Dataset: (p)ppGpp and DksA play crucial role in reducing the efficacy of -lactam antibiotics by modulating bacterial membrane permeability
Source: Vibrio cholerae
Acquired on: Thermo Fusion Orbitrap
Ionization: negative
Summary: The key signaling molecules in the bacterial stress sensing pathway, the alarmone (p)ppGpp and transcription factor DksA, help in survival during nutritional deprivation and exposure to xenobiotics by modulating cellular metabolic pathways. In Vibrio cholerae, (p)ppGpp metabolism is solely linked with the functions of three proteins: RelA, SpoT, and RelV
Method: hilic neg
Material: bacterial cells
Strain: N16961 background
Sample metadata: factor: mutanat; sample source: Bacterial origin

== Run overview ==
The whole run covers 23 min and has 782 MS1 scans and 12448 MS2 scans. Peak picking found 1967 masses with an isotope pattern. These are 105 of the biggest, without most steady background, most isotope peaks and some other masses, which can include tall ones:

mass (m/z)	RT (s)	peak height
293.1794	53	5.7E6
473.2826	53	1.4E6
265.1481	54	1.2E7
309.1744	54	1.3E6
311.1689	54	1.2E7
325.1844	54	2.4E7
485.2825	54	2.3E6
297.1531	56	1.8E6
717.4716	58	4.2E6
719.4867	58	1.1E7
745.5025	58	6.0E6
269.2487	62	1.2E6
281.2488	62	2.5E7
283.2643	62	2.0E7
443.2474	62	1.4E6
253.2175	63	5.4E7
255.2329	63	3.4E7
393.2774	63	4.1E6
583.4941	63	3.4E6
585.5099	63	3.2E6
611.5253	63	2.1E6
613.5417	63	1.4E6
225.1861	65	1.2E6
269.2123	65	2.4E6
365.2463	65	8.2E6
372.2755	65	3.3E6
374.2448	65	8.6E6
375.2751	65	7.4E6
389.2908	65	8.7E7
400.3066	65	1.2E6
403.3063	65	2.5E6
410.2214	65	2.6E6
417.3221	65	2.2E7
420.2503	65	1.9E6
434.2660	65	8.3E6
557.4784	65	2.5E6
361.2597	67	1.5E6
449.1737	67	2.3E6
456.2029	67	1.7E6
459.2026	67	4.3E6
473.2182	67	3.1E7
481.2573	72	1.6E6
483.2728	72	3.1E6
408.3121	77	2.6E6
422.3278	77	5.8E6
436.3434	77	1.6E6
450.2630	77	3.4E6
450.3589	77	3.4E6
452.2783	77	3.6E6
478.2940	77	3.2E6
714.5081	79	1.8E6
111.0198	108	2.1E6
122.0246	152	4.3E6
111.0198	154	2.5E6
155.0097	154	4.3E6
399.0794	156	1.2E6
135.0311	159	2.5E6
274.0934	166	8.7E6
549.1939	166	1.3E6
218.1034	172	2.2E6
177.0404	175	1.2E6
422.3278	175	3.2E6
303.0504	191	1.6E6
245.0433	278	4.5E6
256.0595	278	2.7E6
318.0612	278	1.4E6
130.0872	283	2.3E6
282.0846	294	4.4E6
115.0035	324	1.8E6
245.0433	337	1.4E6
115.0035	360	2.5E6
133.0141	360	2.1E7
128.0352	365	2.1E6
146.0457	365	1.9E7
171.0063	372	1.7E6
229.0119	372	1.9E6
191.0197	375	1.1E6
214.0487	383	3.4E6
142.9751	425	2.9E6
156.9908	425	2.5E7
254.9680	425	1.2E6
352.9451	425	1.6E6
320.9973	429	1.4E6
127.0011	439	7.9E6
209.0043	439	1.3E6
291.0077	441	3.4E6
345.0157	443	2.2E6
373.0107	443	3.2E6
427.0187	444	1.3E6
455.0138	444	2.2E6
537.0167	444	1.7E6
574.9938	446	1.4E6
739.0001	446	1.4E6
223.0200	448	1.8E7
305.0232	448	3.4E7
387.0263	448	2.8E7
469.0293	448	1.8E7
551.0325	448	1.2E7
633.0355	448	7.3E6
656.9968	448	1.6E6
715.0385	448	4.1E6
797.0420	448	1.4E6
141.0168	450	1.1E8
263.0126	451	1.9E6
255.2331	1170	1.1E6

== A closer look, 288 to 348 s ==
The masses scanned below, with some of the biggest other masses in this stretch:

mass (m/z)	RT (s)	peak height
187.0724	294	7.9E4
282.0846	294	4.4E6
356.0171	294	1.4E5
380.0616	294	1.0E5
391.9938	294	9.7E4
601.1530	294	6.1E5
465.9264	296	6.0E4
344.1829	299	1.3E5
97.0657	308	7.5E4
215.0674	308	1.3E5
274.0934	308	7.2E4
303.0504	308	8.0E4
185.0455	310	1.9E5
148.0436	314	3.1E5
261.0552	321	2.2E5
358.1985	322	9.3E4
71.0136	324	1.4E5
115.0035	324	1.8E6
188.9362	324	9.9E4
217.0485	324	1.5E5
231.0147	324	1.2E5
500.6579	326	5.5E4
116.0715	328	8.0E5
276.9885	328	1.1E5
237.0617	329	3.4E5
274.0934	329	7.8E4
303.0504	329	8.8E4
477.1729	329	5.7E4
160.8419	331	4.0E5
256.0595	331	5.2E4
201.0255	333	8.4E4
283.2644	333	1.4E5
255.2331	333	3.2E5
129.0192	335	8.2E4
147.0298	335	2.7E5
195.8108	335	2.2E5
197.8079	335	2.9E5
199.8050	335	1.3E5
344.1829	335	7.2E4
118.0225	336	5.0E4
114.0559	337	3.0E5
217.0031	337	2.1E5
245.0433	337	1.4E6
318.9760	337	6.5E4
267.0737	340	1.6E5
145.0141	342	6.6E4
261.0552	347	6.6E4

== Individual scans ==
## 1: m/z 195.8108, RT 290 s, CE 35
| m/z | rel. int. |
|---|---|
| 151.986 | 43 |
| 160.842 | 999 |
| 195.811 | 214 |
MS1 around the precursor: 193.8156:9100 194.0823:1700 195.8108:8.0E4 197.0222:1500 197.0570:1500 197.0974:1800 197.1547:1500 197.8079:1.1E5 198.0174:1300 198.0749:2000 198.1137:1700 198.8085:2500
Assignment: Reads as inorganic or metal-containing ion. A better scan would help confirm this. Estimated probability 0.78.

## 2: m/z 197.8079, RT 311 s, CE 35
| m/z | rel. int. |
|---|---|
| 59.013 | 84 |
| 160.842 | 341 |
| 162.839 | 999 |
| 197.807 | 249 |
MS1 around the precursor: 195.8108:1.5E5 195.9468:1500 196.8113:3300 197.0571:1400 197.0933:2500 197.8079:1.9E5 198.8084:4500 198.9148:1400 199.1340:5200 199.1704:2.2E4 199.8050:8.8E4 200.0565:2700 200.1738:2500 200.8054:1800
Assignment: Reads as inorganic or metal-containing ion. Estimated probability 0.80.

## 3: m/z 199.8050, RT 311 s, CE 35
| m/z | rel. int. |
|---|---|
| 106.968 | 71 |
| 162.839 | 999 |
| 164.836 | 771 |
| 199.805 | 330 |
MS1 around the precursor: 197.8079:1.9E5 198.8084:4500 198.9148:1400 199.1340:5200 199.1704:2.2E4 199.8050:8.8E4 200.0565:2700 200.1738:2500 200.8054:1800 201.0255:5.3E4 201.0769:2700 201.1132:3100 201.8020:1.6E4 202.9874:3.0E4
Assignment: Reads as inorganic or metal-containing ion. A better scan would help confirm this. Estimated probability 0.78.

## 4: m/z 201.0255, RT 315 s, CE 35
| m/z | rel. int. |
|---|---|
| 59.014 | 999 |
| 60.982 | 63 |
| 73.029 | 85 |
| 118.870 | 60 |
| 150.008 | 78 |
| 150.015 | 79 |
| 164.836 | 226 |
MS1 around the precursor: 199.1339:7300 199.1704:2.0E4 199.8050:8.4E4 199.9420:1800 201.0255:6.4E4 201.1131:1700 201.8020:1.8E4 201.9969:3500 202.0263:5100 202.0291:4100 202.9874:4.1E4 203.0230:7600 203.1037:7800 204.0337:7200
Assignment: Unknown.

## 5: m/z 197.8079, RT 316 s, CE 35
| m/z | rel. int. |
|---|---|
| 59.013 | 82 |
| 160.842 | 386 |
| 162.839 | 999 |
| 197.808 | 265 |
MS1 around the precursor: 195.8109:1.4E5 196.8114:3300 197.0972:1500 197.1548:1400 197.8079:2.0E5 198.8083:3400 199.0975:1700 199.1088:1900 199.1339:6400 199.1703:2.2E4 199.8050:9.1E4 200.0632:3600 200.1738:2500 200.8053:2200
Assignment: Reads as inorganic or metal-containing ion. Estimated probability 0.80.

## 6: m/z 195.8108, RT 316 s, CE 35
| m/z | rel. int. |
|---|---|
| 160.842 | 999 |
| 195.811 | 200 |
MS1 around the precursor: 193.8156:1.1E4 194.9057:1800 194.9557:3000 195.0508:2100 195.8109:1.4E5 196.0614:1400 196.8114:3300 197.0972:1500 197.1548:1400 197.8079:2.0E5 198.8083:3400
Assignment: Reads as inorganic or metal-containing ion. A better scan would help confirm this. Estimated probability 0.78.

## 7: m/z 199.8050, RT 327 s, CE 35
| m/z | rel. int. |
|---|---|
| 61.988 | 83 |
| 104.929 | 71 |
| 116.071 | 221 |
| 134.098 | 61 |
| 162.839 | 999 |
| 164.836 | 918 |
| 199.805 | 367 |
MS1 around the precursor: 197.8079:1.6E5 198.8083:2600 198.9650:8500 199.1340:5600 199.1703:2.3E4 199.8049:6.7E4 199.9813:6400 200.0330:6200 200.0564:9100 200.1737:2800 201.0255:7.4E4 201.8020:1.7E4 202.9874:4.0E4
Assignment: Reads as inorganic or metal-containing ion. Estimated probability 0.80.

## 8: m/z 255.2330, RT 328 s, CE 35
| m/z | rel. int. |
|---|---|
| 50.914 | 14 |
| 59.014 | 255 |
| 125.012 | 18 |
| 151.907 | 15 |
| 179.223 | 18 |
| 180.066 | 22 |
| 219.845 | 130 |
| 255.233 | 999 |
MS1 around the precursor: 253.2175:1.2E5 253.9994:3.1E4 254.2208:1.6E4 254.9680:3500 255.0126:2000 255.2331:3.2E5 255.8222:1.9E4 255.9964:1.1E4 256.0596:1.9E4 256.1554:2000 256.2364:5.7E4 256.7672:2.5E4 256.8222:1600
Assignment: The ion is C16H31O2-. Estimated probability 0.94.
Structure candidates for C16H32O2 [M-H]-, most likely first: tetradecan-2-yl acetate, CCCCCCCCCCCCC(C)OC(C)=O, p=0.08 | Tetradecyl acetate, CCCCCCCCCCCCCCOC(C)=O, p=0.06 | tetradecan-6-yl acetate, CCCCCCCCC(CCCCC)OC(C)=O, p=0.03 | tetradecan-7-yl acetate, CCCCCCCC(CCCCCC)OC(C)=O, p=0.03 | not listed, p=0.80
Peak assignments: m/z 255.233 precursor | m/z 59.014 C2H3O2- (C14H28 lost)

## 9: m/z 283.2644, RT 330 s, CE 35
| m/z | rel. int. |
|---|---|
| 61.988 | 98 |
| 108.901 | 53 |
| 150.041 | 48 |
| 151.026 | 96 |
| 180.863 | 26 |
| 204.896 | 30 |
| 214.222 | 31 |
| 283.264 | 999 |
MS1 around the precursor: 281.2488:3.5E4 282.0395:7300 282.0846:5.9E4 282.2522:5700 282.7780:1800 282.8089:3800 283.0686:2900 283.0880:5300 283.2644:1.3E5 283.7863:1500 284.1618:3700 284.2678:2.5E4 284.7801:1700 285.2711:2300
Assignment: The ion is C18H35O2-.

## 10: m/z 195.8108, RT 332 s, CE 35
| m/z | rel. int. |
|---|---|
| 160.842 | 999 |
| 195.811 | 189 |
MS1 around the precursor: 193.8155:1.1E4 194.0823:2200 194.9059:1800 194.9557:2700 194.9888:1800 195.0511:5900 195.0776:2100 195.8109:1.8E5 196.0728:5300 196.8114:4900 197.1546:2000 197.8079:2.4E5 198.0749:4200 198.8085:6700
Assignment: Reads as inorganic or metal-containing ion. Estimated probability 0.65.

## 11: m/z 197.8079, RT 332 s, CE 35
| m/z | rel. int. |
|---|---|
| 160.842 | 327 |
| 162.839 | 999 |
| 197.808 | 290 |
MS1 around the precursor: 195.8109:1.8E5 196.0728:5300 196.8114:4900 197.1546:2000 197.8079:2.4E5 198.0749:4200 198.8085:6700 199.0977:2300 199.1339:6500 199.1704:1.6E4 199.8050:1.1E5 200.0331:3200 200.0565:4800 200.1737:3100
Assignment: Reads as inorganic or metal-containing ion. Estimated probability 0.80.

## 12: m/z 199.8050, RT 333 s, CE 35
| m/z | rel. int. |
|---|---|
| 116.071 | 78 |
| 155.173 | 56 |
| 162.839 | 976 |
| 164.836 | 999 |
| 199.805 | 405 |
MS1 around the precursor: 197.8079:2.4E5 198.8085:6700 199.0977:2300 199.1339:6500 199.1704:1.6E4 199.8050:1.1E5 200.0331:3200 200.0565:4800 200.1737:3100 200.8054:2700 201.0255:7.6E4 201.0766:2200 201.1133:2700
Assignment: Reads as inorganic or metal-containing ion. A better scan would help confirm this. Estimated probability 0.78.

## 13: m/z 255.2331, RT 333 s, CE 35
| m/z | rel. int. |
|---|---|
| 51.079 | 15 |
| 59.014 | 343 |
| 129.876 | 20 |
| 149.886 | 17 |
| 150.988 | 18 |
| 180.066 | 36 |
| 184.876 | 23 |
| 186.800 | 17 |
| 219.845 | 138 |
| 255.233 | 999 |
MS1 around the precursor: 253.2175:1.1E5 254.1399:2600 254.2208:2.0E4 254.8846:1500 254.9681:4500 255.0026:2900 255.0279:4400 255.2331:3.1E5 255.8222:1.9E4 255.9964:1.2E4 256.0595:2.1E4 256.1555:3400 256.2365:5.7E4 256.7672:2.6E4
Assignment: C16H31O2-; most likely C16H32O2 as [M-H]-. No structure assigned. Estimated probability 0.76.
Structure candidates for C16H32O2 [M-H]-, most likely first: Palmitic acid, CCCCCCCCCCCCCCCC(=O)O, p=0.09 | 3,7,11-trimethyltridecanoic acid, CCC(C)CCCC(C)CCCC(C)CC(=O)O, p=0.05 | Tetradecyl acetate, CCCCCCCCCCCCCCOC(C)=O, p=0.03 | not listed, p=0.83
Peak assignments: m/z 255.233 precursor | m/z 59.014 C2H3O2- (C14H28 lost)

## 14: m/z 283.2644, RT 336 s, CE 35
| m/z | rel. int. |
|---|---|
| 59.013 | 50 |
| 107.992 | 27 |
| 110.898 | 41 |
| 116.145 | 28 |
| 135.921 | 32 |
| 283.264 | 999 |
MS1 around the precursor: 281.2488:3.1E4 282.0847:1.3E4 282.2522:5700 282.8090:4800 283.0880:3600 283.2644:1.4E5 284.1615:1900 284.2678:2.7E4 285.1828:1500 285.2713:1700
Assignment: The ion is C18H35O2-.

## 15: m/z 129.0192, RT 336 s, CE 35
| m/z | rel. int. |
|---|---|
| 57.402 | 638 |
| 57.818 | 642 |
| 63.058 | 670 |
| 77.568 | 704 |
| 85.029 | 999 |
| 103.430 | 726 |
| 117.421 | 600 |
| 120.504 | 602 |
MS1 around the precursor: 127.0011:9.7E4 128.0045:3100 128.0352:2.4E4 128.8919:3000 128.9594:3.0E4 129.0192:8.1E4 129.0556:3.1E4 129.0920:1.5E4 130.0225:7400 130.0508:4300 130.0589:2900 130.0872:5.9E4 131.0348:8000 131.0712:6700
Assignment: The ion is C5H5O4-. A better scan would help confirm this. Some main peaks are unassigned, so the spectrum may be mixed.

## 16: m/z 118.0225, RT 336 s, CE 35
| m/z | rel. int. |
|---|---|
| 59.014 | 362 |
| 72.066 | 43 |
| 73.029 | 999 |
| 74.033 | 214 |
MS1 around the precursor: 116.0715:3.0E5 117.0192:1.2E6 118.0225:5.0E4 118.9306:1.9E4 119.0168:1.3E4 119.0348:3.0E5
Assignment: C4H5O4-; most likely C4H6O4 as [M-H]-. No structure assigned. What was isolated is the M+1 isotope of that ion. Estimated probability 0.82.

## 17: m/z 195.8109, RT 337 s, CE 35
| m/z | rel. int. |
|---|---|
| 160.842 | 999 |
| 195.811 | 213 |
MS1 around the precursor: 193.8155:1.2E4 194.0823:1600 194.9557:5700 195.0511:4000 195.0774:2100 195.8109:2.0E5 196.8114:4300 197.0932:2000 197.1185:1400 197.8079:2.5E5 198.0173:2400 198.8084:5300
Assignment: Reads as inorganic or metal-containing ion. Estimated probability 0.65.

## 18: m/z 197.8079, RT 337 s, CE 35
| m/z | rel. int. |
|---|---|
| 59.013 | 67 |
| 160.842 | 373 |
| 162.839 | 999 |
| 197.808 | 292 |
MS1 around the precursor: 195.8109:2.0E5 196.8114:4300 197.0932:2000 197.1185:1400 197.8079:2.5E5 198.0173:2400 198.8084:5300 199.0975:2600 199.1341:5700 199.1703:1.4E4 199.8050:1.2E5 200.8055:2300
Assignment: Reads as inorganic or metal-containing ion. Estimated probability 0.65.

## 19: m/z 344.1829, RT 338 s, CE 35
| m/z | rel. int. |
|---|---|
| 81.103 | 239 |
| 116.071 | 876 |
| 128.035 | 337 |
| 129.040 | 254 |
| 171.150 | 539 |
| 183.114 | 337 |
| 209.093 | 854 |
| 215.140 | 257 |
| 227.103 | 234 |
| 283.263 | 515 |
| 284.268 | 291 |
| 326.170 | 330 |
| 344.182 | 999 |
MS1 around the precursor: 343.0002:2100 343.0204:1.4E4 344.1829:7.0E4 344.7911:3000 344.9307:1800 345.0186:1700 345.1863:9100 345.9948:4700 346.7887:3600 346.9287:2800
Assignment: Tentatively Glu-Val-Val, CC(C)C(NC(=O)C(NC(=O)C(N)CCC(=O)O)C(C)C)C(=O)O or a related isomer (C15H27N3O6, [M-H]-). Estimated probability 0.50.
Structure candidates for C15H27N3O6 [M-H]-, most likely first: Glu-Val-Val, CC(C)C(NC(=O)C(NC(=O)C(N)CCC(=O)O)C(C)C)C(=O)O, p=0.40 | not listed, p=0.60
Peak assignments: m/z 344.182 precursor | m/z 326.170 C15H24N3O5- (H2O lost) | m/z 227.103 C10H15N2O4- (C5H11NO2 lost) | m/z 215.140 C10H19N2O3- (C5H7NO3 lost) | m/z 209.093 C10H13N2O3- (C5H13NO3 lost) | m/z 183.114 C9H15N2O2- (C6H11NO4 lost) | m/z 171.150 C9H19N2O- (C6H7NO5 lost) | m/z 128.035 C5H6NO3- | m/z 116.071 C5H10NO2-

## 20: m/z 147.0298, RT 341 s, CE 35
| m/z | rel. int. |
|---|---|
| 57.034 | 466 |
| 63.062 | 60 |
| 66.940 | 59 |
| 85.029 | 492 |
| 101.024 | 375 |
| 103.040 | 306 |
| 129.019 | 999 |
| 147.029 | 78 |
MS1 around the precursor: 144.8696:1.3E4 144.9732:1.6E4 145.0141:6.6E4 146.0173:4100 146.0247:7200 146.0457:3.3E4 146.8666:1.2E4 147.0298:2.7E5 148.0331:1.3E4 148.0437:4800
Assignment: 2-Hydroxyglutaric acid, C5H8O5, [M-H]-, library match (level 2). SMILES O=C(O)CCC(O)C(=O)O Ambiguous: 3-Hydroxyglutaric acid (O=C(O)CC(O)CC(=O)O) fits too. (Organic acids and derivatives > Hydroxy acids and derivatives).
Peak assignments: m/z 147.029 precursor | m/z 129.019 C5H5O4- (H2O lost) | m/z 103.040 C4H7O3- (CO2 lost) | m/z 101.024 C4H5O3- (CH2O2 lost) | m/z 85.029 C4H5O2- (CH2O3 lost) | m/z 57.034 C3H5O- (C2H2O4 lost)

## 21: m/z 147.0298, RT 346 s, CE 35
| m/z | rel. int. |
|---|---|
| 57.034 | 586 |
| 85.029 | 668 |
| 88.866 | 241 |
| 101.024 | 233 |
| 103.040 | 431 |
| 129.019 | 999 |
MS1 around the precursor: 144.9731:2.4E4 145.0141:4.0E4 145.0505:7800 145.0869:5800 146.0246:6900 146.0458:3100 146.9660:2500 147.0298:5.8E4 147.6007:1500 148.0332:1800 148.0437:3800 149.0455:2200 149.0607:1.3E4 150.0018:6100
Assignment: [M-H]- of 2-Hydroxyglutaric acid (C5H8O5); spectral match. O=C(O)CCC(O)C(=O)O Ambiguous: 3-Hydroxyglutaric acid (O=C(O)CC(O)CC(=O)O) fits too. (Organic acids and derivatives / Hydroxy acids and derivatives).
Peak assignments: m/z 129.019 C5H5O4- (H2O lost) | m/z 103.040 C4H7O3- (CO2 lost) | m/z 101.024 C4H5O3- (CH2O2 lost) | m/z 85.029 C4H5O2- (CH2O3 lost) | m/z 57.034 C3H5O- (C2H2O4 lost)

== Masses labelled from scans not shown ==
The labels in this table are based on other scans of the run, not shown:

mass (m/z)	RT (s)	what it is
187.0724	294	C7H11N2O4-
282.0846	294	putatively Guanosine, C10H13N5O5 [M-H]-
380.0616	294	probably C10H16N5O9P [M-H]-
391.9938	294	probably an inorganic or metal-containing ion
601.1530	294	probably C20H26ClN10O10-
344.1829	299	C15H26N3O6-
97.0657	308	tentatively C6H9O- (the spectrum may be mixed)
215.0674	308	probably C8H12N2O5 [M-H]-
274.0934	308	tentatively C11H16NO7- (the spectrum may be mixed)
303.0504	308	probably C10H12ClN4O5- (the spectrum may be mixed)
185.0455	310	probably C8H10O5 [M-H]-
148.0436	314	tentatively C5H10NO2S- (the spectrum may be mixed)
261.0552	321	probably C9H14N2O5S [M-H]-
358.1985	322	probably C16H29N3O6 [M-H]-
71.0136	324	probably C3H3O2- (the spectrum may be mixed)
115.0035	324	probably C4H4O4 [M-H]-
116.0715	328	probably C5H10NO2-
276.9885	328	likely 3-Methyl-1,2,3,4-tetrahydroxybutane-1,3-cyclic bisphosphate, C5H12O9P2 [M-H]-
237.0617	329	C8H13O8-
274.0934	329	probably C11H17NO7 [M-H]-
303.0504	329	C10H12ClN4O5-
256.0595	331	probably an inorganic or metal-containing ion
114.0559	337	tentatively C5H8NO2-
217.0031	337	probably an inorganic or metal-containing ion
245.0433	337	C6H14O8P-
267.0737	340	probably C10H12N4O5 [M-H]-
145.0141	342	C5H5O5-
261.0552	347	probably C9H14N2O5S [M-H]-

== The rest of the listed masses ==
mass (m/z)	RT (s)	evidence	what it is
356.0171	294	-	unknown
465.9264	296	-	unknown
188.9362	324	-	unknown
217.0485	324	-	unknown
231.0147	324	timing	probably [2M-H]- of the molecule that gives 115.0035 (C4H4O4)
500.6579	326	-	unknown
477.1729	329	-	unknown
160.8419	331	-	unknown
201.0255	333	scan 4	unknown
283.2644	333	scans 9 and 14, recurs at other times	probably C18H35O2- (perhaps background, or a peak's tail)
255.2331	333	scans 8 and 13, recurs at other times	probably C16H32O2 [M-H]- (perhaps background, or a peak's tail)
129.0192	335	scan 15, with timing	C5H5O4-, probably an in-source fragment of the molecule that gives 147.0298 (putatively 2-Hydroxyglutaric acid or an isomer)
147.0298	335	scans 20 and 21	putatively 2-Hydroxyglutaric acid or an isomer, C5H8O5 [M-H]-
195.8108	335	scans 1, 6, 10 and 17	probably an inorganic or metal-containing ion
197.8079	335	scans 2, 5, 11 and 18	probably an inorganic or metal-containing ion
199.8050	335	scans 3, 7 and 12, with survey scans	probably an isotope peak of 197.8079
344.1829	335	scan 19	tentatively Glu-Val-Val or an isomer, C15H27N3O6 [M-H]-
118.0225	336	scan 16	perhaps an isotope peak of C4H5O4-
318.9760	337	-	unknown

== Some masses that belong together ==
- At 324 s, 2 masses probably come from one molecule, C4H4O4: 115.0035 [M-H]- and 231.0147 [2M-H]-.
- At 335 s, 2 masses probably come from one molecule, putatively 2-Hydroxyglutaric acid or an isomer (C5H8O5): 147.0298 [M-H]- and 129.0192 fragment.